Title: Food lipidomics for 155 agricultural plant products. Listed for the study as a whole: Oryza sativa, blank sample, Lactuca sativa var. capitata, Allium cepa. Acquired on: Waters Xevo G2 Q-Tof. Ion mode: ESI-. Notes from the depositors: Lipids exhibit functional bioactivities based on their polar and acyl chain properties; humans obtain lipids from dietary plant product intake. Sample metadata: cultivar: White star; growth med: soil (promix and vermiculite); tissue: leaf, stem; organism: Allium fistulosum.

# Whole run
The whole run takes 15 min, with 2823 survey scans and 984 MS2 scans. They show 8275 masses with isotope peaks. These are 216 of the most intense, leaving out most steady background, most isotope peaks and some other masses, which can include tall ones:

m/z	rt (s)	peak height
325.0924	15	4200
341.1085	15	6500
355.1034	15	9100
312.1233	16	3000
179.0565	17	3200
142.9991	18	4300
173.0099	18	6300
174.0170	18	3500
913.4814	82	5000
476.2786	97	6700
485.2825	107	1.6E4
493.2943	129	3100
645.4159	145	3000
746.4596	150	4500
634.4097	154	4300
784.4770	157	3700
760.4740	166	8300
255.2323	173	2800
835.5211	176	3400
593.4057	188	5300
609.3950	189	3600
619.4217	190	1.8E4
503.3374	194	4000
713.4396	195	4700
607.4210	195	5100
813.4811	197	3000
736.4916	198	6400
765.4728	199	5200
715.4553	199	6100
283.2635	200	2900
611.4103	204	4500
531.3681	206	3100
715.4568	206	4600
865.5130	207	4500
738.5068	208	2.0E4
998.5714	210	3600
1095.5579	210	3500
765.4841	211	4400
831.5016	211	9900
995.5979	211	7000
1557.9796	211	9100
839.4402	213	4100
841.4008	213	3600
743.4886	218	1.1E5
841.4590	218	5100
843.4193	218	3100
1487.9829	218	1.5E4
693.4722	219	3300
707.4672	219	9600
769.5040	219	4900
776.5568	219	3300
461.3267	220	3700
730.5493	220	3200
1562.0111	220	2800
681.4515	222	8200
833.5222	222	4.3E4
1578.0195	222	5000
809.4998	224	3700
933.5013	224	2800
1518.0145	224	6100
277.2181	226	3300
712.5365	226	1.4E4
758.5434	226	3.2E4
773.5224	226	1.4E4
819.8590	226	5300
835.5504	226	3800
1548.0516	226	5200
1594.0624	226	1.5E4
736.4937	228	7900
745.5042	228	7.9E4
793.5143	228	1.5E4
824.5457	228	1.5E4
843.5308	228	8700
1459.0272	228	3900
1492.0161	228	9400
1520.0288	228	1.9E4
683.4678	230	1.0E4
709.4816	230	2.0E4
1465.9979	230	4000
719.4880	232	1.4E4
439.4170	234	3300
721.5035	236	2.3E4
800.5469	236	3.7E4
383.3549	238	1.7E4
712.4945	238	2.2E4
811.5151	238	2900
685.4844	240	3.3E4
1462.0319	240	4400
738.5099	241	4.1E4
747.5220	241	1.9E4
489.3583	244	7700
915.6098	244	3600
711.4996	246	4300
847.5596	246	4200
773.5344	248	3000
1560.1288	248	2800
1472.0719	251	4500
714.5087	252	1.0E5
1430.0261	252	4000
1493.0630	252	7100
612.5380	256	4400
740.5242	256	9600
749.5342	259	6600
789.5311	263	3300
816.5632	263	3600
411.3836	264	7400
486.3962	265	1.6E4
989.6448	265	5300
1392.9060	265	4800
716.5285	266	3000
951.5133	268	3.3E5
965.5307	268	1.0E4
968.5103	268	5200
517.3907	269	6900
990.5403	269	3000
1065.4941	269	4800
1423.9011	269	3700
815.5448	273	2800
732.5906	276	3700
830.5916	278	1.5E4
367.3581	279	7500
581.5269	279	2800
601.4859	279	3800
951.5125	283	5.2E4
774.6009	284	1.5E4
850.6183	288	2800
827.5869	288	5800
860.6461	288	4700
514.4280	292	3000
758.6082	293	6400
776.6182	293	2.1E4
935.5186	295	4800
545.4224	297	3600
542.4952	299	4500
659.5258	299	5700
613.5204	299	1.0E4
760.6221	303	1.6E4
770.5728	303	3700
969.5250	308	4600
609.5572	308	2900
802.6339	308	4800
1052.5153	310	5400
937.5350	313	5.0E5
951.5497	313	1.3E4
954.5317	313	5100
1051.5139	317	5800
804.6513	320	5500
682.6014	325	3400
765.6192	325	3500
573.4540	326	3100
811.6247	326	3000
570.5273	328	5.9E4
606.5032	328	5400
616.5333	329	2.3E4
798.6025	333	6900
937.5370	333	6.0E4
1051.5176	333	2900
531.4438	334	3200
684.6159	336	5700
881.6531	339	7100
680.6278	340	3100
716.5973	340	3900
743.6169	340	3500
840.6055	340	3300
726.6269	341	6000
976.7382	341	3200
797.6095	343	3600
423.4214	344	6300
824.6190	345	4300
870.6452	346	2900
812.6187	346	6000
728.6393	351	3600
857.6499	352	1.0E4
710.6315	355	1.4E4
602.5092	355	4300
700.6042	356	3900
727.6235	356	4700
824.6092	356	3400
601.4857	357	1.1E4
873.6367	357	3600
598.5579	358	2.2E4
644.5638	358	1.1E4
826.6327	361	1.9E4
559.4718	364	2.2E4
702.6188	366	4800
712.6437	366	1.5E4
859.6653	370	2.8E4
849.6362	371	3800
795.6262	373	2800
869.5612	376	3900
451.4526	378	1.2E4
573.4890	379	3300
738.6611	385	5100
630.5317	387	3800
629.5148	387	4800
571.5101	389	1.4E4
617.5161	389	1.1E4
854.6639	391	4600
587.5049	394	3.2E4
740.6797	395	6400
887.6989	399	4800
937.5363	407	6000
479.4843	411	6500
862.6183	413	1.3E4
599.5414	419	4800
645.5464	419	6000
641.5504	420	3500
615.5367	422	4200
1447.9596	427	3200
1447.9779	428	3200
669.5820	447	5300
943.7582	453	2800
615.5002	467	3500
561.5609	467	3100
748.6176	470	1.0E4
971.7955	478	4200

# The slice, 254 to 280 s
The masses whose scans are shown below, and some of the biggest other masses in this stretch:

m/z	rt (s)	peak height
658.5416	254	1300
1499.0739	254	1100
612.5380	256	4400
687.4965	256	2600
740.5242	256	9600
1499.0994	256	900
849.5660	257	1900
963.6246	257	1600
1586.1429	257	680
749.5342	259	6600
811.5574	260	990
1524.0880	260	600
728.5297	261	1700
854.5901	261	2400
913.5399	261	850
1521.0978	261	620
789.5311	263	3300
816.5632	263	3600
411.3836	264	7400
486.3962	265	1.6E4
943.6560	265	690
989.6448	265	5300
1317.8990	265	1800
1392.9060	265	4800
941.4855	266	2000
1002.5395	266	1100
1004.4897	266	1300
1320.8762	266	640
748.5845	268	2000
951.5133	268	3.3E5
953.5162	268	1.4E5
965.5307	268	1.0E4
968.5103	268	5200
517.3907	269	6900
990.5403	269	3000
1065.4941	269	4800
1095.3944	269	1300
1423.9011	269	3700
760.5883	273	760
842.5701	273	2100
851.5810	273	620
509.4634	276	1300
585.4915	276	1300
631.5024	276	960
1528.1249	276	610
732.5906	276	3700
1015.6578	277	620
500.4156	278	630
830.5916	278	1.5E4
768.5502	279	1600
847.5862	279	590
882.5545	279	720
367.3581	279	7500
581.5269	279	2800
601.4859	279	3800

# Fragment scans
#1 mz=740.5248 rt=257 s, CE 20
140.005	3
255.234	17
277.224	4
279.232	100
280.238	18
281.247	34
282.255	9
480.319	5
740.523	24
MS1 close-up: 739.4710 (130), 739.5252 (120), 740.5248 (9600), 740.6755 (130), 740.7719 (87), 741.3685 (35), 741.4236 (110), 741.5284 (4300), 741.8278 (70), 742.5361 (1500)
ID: Likely formula C41H76NO8P ([M-H]-, ion C41H75NO8P-). Estimated probability 0.97. Class: Glycerophospholipids.
Peaks:
255.234 C16H31O2-
279.232 C18H31O2-
281.247 C18H33O2-
740.523 precursor

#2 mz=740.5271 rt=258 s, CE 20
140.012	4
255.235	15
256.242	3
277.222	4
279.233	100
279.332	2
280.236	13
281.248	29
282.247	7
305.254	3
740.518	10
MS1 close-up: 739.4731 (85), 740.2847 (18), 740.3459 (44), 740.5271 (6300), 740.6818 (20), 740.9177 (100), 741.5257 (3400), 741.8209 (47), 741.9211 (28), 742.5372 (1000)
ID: PE 18:1_18:2, C41H76NO8P, [M-H]-; phosphatidylethanolamine by its class-specific fragments.
Peaks:
279.233 C18H31O2-
281.248 C18H33O2-
740.518 precursor

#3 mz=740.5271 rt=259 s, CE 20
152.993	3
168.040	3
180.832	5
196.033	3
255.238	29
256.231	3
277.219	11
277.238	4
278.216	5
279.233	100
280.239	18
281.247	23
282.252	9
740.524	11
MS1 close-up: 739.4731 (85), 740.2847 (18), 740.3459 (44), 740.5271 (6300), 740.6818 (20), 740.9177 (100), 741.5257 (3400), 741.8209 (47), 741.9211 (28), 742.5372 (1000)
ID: Lipid: PE 18:1_18:2 (C41H76NO8P, [M-H]-).
Peaks:
277.219 C18H29O2-
277.238 C15H33O4-
279.233 C18H31O2-
281.247 C18H33O2-
740.524 precursor

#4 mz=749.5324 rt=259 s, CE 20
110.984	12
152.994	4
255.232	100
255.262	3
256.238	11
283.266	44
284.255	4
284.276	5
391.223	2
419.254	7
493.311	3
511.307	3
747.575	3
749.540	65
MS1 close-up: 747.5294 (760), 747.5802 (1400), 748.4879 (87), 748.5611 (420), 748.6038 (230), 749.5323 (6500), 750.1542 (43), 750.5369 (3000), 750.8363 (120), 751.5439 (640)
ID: Likely formula C40H79O10P ([M-H]-, ion C40H78O10P-). Estimated probability 0.97. Class: Glycerophospholipids.
Peaks:
255.232 C16H31O2-
283.266 C18H35O2-
419.254 C21H40O6P-
749.540 precursor

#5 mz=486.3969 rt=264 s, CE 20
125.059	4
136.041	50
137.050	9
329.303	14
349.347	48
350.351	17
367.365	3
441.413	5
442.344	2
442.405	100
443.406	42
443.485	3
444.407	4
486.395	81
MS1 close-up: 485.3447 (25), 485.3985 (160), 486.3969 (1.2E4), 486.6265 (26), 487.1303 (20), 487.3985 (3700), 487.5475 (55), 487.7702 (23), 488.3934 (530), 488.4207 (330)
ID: Ion formula C31H52NO3-; adduct and structure open. Estimated probability 1.00. Class: Benzene and substituted derivatives.
Peaks:
136.041 C7H6NO2-
349.347 C24H45O-
442.405 C30H52NO- loss of CO2
486.395 precursor

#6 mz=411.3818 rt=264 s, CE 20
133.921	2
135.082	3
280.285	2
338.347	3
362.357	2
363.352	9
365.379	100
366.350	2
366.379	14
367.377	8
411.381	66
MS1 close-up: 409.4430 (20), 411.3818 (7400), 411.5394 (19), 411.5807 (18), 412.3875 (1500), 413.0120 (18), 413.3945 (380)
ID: [M-H]- of C26H52O3; a weak lead is hydroxyhexacosanoate, CCCCCCCCCCCCCCCCCCCCCCCCC(O)C(=O)O or something close to it. Estimated probability 0.60. Class: Fatty Acyls.
Peaks:
365.379 C25H49O- loss of CH2O2
411.381 precursor

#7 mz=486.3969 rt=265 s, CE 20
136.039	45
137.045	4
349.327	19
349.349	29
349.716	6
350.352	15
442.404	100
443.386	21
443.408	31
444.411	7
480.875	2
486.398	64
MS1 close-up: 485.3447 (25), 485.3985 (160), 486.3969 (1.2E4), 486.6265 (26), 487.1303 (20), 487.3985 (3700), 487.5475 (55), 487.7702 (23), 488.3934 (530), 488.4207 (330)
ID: [M-H]- of C31H53NO3; a weak lead is 2-(tetracosanoylamino)benzoic acid, CCCCCCCCCCCCCCCCCCCCCCCC(=O)Nc1ccccc1C(=O)O or something close to it. Estimated probability 0.69. Class: Benzene and substituted derivatives.
Peaks:
136.039 C7H6NO2-
349.349 C24H45O-
442.404 C30H52NO- loss of CO2
443.386 C30H51O2- loss of HNCO
486.398 precursor

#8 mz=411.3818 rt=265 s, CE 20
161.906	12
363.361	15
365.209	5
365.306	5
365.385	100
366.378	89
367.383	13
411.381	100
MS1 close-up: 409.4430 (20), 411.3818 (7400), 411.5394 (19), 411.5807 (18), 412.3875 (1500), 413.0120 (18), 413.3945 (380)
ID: Ion formula C26H51O3-; adduct and structure open. A better scan would help confirm this. Much of the strong signal is not assigned to this ion.

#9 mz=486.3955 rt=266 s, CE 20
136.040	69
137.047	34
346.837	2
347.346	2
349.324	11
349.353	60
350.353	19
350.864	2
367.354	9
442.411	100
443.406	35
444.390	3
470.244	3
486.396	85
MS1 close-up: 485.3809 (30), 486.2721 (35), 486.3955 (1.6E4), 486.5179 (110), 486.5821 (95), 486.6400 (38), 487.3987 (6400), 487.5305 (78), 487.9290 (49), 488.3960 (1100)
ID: Ion formula C31H52NO3-; adduct and structure open. A better scan would help confirm this.

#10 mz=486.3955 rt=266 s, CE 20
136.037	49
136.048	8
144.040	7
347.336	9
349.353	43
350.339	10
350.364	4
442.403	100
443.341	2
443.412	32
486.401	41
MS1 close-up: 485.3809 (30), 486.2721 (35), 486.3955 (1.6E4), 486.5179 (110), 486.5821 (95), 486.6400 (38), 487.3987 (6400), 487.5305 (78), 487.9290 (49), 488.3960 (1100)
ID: Ion formula C31H52NO3-; adduct and structure open. A better scan would help confirm this.

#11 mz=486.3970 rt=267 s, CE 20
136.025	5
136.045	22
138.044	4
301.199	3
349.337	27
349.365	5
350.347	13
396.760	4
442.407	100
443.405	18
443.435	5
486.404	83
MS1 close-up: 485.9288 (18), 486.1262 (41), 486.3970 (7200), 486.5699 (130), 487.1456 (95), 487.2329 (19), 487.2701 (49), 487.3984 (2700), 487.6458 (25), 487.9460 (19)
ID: Neutral losses: CO2 to 442.407. Formula candidates: C31H52NO3-, score 0.35. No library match.

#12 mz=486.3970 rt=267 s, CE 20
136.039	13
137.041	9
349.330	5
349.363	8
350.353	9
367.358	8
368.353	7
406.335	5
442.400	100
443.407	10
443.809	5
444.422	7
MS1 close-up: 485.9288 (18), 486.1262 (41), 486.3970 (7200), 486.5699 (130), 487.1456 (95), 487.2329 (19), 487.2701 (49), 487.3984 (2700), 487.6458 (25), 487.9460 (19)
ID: Ion formula C31H52NO3-; adduct and structure open. A better scan would help confirm this.

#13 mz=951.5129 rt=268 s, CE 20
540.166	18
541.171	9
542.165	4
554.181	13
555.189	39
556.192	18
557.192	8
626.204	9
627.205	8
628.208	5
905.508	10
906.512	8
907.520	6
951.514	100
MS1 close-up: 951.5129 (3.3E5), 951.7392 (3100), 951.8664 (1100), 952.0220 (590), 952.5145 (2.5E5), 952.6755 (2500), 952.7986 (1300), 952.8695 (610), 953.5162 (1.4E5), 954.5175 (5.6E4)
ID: Neutral losses: CO2 to 907.520, CH2O2 to 905.508. No formula scored well. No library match.

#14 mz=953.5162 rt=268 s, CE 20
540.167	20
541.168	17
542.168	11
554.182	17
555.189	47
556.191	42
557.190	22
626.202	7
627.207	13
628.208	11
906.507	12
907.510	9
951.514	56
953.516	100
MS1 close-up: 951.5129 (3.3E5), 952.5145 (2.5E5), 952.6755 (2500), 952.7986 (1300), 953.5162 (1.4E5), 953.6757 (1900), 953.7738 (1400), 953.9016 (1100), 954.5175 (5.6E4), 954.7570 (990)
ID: Neutral losses: CH2O2 to 907.510. No formula scored well. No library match.

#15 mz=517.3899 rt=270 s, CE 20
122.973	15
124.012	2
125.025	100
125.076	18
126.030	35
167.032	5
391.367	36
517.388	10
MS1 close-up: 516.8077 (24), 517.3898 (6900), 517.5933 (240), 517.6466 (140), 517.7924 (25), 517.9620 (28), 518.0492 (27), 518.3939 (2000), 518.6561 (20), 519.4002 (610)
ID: Ion formula probably C32H53O5-. Much of the strong signal is not assigned to this ion.

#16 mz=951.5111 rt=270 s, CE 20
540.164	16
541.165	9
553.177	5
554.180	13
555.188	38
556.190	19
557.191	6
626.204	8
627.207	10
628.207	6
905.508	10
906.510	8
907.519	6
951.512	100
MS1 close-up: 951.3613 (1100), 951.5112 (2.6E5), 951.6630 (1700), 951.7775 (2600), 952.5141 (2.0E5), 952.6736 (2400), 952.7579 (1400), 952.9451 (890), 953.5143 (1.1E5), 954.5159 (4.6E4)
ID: Neutral losses: CO2 to 907.519, CH2O2 to 905.508. No formula scored well. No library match.

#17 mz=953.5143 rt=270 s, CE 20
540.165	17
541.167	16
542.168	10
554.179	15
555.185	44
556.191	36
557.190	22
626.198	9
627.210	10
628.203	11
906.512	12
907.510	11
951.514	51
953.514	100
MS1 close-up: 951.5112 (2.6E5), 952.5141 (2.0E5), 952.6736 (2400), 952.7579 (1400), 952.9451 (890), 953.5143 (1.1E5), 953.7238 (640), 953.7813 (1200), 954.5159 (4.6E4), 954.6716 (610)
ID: Neutral losses: CH2O2 to 907.510. No formula scored well. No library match.

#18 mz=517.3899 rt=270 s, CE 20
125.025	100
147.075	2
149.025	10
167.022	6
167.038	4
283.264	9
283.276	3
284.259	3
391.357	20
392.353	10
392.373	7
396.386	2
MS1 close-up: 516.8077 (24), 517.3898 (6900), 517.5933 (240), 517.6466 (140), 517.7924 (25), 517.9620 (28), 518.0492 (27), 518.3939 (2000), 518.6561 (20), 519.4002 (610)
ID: Ion formula probably C32H53O5-. Estimated probability 0.67.
Peaks:
125.025 C6H5O3-
149.025 C8H5O3-
283.264 C18H35O2-
391.357 C26H47O2-

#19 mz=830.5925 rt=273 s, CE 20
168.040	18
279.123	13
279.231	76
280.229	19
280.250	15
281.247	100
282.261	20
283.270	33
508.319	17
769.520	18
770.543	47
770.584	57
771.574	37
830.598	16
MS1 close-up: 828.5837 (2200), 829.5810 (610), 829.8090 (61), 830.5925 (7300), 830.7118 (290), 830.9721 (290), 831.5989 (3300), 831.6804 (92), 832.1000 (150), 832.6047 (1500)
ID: Likely formula C44H84NO8P ([M+HCOO]-, ion C45H85NO10P-). Estimated probability 0.95. Class: Glycerophospholipids.
Peaks:
279.123 C15H19O5-
279.231 C18H31O2-
280.229 C17H30NO2-
281.247 C18H33O2-
770.543 C43H79O9P-•
771.574 C43H82NO8P-•
830.598 precursor

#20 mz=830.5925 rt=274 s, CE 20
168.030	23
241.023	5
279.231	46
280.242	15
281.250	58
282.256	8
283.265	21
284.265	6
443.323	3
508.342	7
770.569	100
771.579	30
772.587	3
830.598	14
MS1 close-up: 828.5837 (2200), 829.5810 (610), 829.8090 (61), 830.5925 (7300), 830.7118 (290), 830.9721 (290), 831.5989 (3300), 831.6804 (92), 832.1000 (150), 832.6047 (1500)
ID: PC 36:2, C44H84NO8P, [M+HCOO]-; phosphatidylcholine by its class-specific fragments. Only the total of carbons and double bonds is known.
Peaks:
168.030 C7H6NO4-
279.231 C18H31O2-
281.250 C18H33O2-
283.265 C18H35O2-
508.342 C25H51NO7P-
770.569 C43H81NO8P- loss of C2H4O2
771.579 C43H82NO8P-•
830.598 precursor

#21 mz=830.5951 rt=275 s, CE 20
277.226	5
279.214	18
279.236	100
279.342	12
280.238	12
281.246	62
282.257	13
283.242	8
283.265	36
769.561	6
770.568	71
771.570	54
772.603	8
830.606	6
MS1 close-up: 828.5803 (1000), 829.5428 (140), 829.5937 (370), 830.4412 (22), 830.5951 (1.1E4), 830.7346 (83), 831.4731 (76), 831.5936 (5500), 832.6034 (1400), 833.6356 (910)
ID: Lipid: PC 36:2 (C44H84NO8P, [M+HCOO]-).
Peaks:
283.242 C21H31-
283.265 C18H35O2-
770.568 C43H81NO8P- loss of C2H4O2

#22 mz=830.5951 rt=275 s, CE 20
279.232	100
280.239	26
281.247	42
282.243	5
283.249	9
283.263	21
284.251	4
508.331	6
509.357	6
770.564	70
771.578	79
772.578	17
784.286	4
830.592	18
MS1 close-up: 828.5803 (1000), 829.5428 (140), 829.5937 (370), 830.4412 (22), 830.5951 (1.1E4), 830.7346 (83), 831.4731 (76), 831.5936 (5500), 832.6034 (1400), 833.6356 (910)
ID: phosphatidylcholine; PC 36:2; C44H84NO8P; [M+HCOO]-.
Peaks:
279.232 C18H31O2-
281.247 C18H33O2-
283.263 C18H35O2-
771.578 C43H82NO8P-•
830.592 precursor

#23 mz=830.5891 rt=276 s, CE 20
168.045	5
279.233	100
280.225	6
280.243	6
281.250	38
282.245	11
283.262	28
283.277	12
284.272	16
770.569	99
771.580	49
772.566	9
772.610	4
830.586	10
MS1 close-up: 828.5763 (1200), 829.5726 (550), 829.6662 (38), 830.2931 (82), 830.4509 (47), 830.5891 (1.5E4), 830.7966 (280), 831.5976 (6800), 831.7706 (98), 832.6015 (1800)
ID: PC 36:2, C44H84NO8P, [M+HCOO]-; phosphatidylcholine by its class-specific fragments.
Peaks:
168.045 C11H6NO-
279.233 C18H31O2-
281.250 C18H33O2-
282.245 C17H32NO2-
770.569 C43H81NO8P- loss of C2H4O2
771.580 C43H82NO8P-•
830.586 precursor

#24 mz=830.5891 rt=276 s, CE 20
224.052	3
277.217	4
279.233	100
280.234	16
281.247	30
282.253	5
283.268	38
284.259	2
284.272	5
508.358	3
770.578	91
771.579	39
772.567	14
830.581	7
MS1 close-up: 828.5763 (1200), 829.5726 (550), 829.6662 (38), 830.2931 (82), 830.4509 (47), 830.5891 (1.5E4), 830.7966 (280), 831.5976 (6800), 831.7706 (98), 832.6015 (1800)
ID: The fragments point to phosphatidylcholine: PC 18:1_18:1, C44H84NO8P, [M+HCOO]-. Double-bond positions are not determined.
Peaks:
279.233 C18H31O2-
281.247 C18H33O2-
772.567 C43H81O9P-•

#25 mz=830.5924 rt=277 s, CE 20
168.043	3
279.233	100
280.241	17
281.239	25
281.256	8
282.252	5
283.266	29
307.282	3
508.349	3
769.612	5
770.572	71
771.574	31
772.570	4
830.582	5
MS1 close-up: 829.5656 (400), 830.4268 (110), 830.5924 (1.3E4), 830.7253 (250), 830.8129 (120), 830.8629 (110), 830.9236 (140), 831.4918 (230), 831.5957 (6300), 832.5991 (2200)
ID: The fragments point to phosphatidylcholine: PC 18:0_18:2, C44H84NO8P, [M+HCOO]-.
Peaks:
279.233 C18H31O2-
283.266 C18H35O2-
770.572 C43H81NO8P- loss of C2H4O2
830.582 precursor

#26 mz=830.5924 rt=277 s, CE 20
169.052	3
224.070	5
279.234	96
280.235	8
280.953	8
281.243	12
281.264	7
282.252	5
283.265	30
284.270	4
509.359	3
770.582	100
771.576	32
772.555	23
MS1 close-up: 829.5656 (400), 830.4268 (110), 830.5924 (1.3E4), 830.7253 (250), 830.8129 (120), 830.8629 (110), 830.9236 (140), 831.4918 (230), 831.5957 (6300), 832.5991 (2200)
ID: Ion formula C45H85NO10P-; adduct and structure open. Estimated probability 1.00. Class: Glycerophospholipids.
Peaks:
224.070 C7H15NO5P-
279.234 C18H31O2-
283.265 C18H35O2-
771.576 C43H82NO8P-•
772.555 C42H79NO9P- loss of C3H6O

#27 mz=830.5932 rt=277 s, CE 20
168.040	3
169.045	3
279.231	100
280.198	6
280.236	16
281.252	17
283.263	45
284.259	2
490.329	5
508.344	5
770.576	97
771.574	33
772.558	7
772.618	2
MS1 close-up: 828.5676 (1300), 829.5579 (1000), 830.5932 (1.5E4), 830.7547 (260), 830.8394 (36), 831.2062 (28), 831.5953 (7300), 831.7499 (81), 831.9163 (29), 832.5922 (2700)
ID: PC 18:0_18:2, C44H84NO8P, [M+HCOO]-; phosphatidylcholine by its class-specific fragments. Double-bond positions are not determined.
Peaks:
279.231 C18H31O2-
283.263 C18H35O2-
490.329 C25H49NO6P-
508.344 C25H51NO7P-
771.574 C43H82NO8P-•

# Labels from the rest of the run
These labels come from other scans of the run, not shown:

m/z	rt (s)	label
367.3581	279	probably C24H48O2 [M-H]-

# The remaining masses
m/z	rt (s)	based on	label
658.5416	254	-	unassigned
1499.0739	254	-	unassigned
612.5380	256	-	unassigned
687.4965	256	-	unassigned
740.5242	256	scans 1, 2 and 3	PE 18:1_18:2, C41H76NO8P [M-H]-
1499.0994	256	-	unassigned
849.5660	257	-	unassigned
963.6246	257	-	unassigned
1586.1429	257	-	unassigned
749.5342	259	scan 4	probably C40H79O10P [M-H]-
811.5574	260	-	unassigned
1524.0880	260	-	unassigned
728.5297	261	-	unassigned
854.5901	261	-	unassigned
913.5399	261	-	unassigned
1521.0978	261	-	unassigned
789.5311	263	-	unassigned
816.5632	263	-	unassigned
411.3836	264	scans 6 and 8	tentatively hydroxyhexacosanoate or an isomer, C26H52O3 [M-H]-
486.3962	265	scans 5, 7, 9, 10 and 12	tentatively 2-(tetracosanoylamino)benzoic acid or an isomer, C31H53NO3 [M-H]-
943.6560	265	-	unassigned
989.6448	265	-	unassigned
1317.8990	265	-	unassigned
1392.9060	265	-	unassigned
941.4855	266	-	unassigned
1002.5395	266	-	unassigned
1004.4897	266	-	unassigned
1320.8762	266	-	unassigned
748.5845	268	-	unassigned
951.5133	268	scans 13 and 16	unassigned
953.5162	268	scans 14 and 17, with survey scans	probably an isotope peak of 951.5133
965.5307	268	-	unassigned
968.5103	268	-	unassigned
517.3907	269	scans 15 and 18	tentatively C32H53O5- (the spectrum may be mixed)
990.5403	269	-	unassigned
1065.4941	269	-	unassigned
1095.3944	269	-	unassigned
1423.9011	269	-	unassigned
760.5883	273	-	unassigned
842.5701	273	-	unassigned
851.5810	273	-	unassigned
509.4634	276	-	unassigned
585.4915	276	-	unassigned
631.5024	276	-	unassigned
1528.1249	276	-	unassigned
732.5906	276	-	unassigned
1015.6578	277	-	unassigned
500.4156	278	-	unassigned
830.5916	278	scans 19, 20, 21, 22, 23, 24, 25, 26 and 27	PC 36:2, C44H84NO8P [M+HCOO]-
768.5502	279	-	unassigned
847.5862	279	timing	probably [M+NO3]- of the molecule that gives 830.5916 (PC 36:2)
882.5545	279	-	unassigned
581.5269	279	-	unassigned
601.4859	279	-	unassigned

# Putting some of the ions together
- At 278 s, 2 masses probably come from one molecule, PC 36:2 (C44H84NO8P): 830.5916 [M+HCOO]- and 847.5862 [M+NO3]-.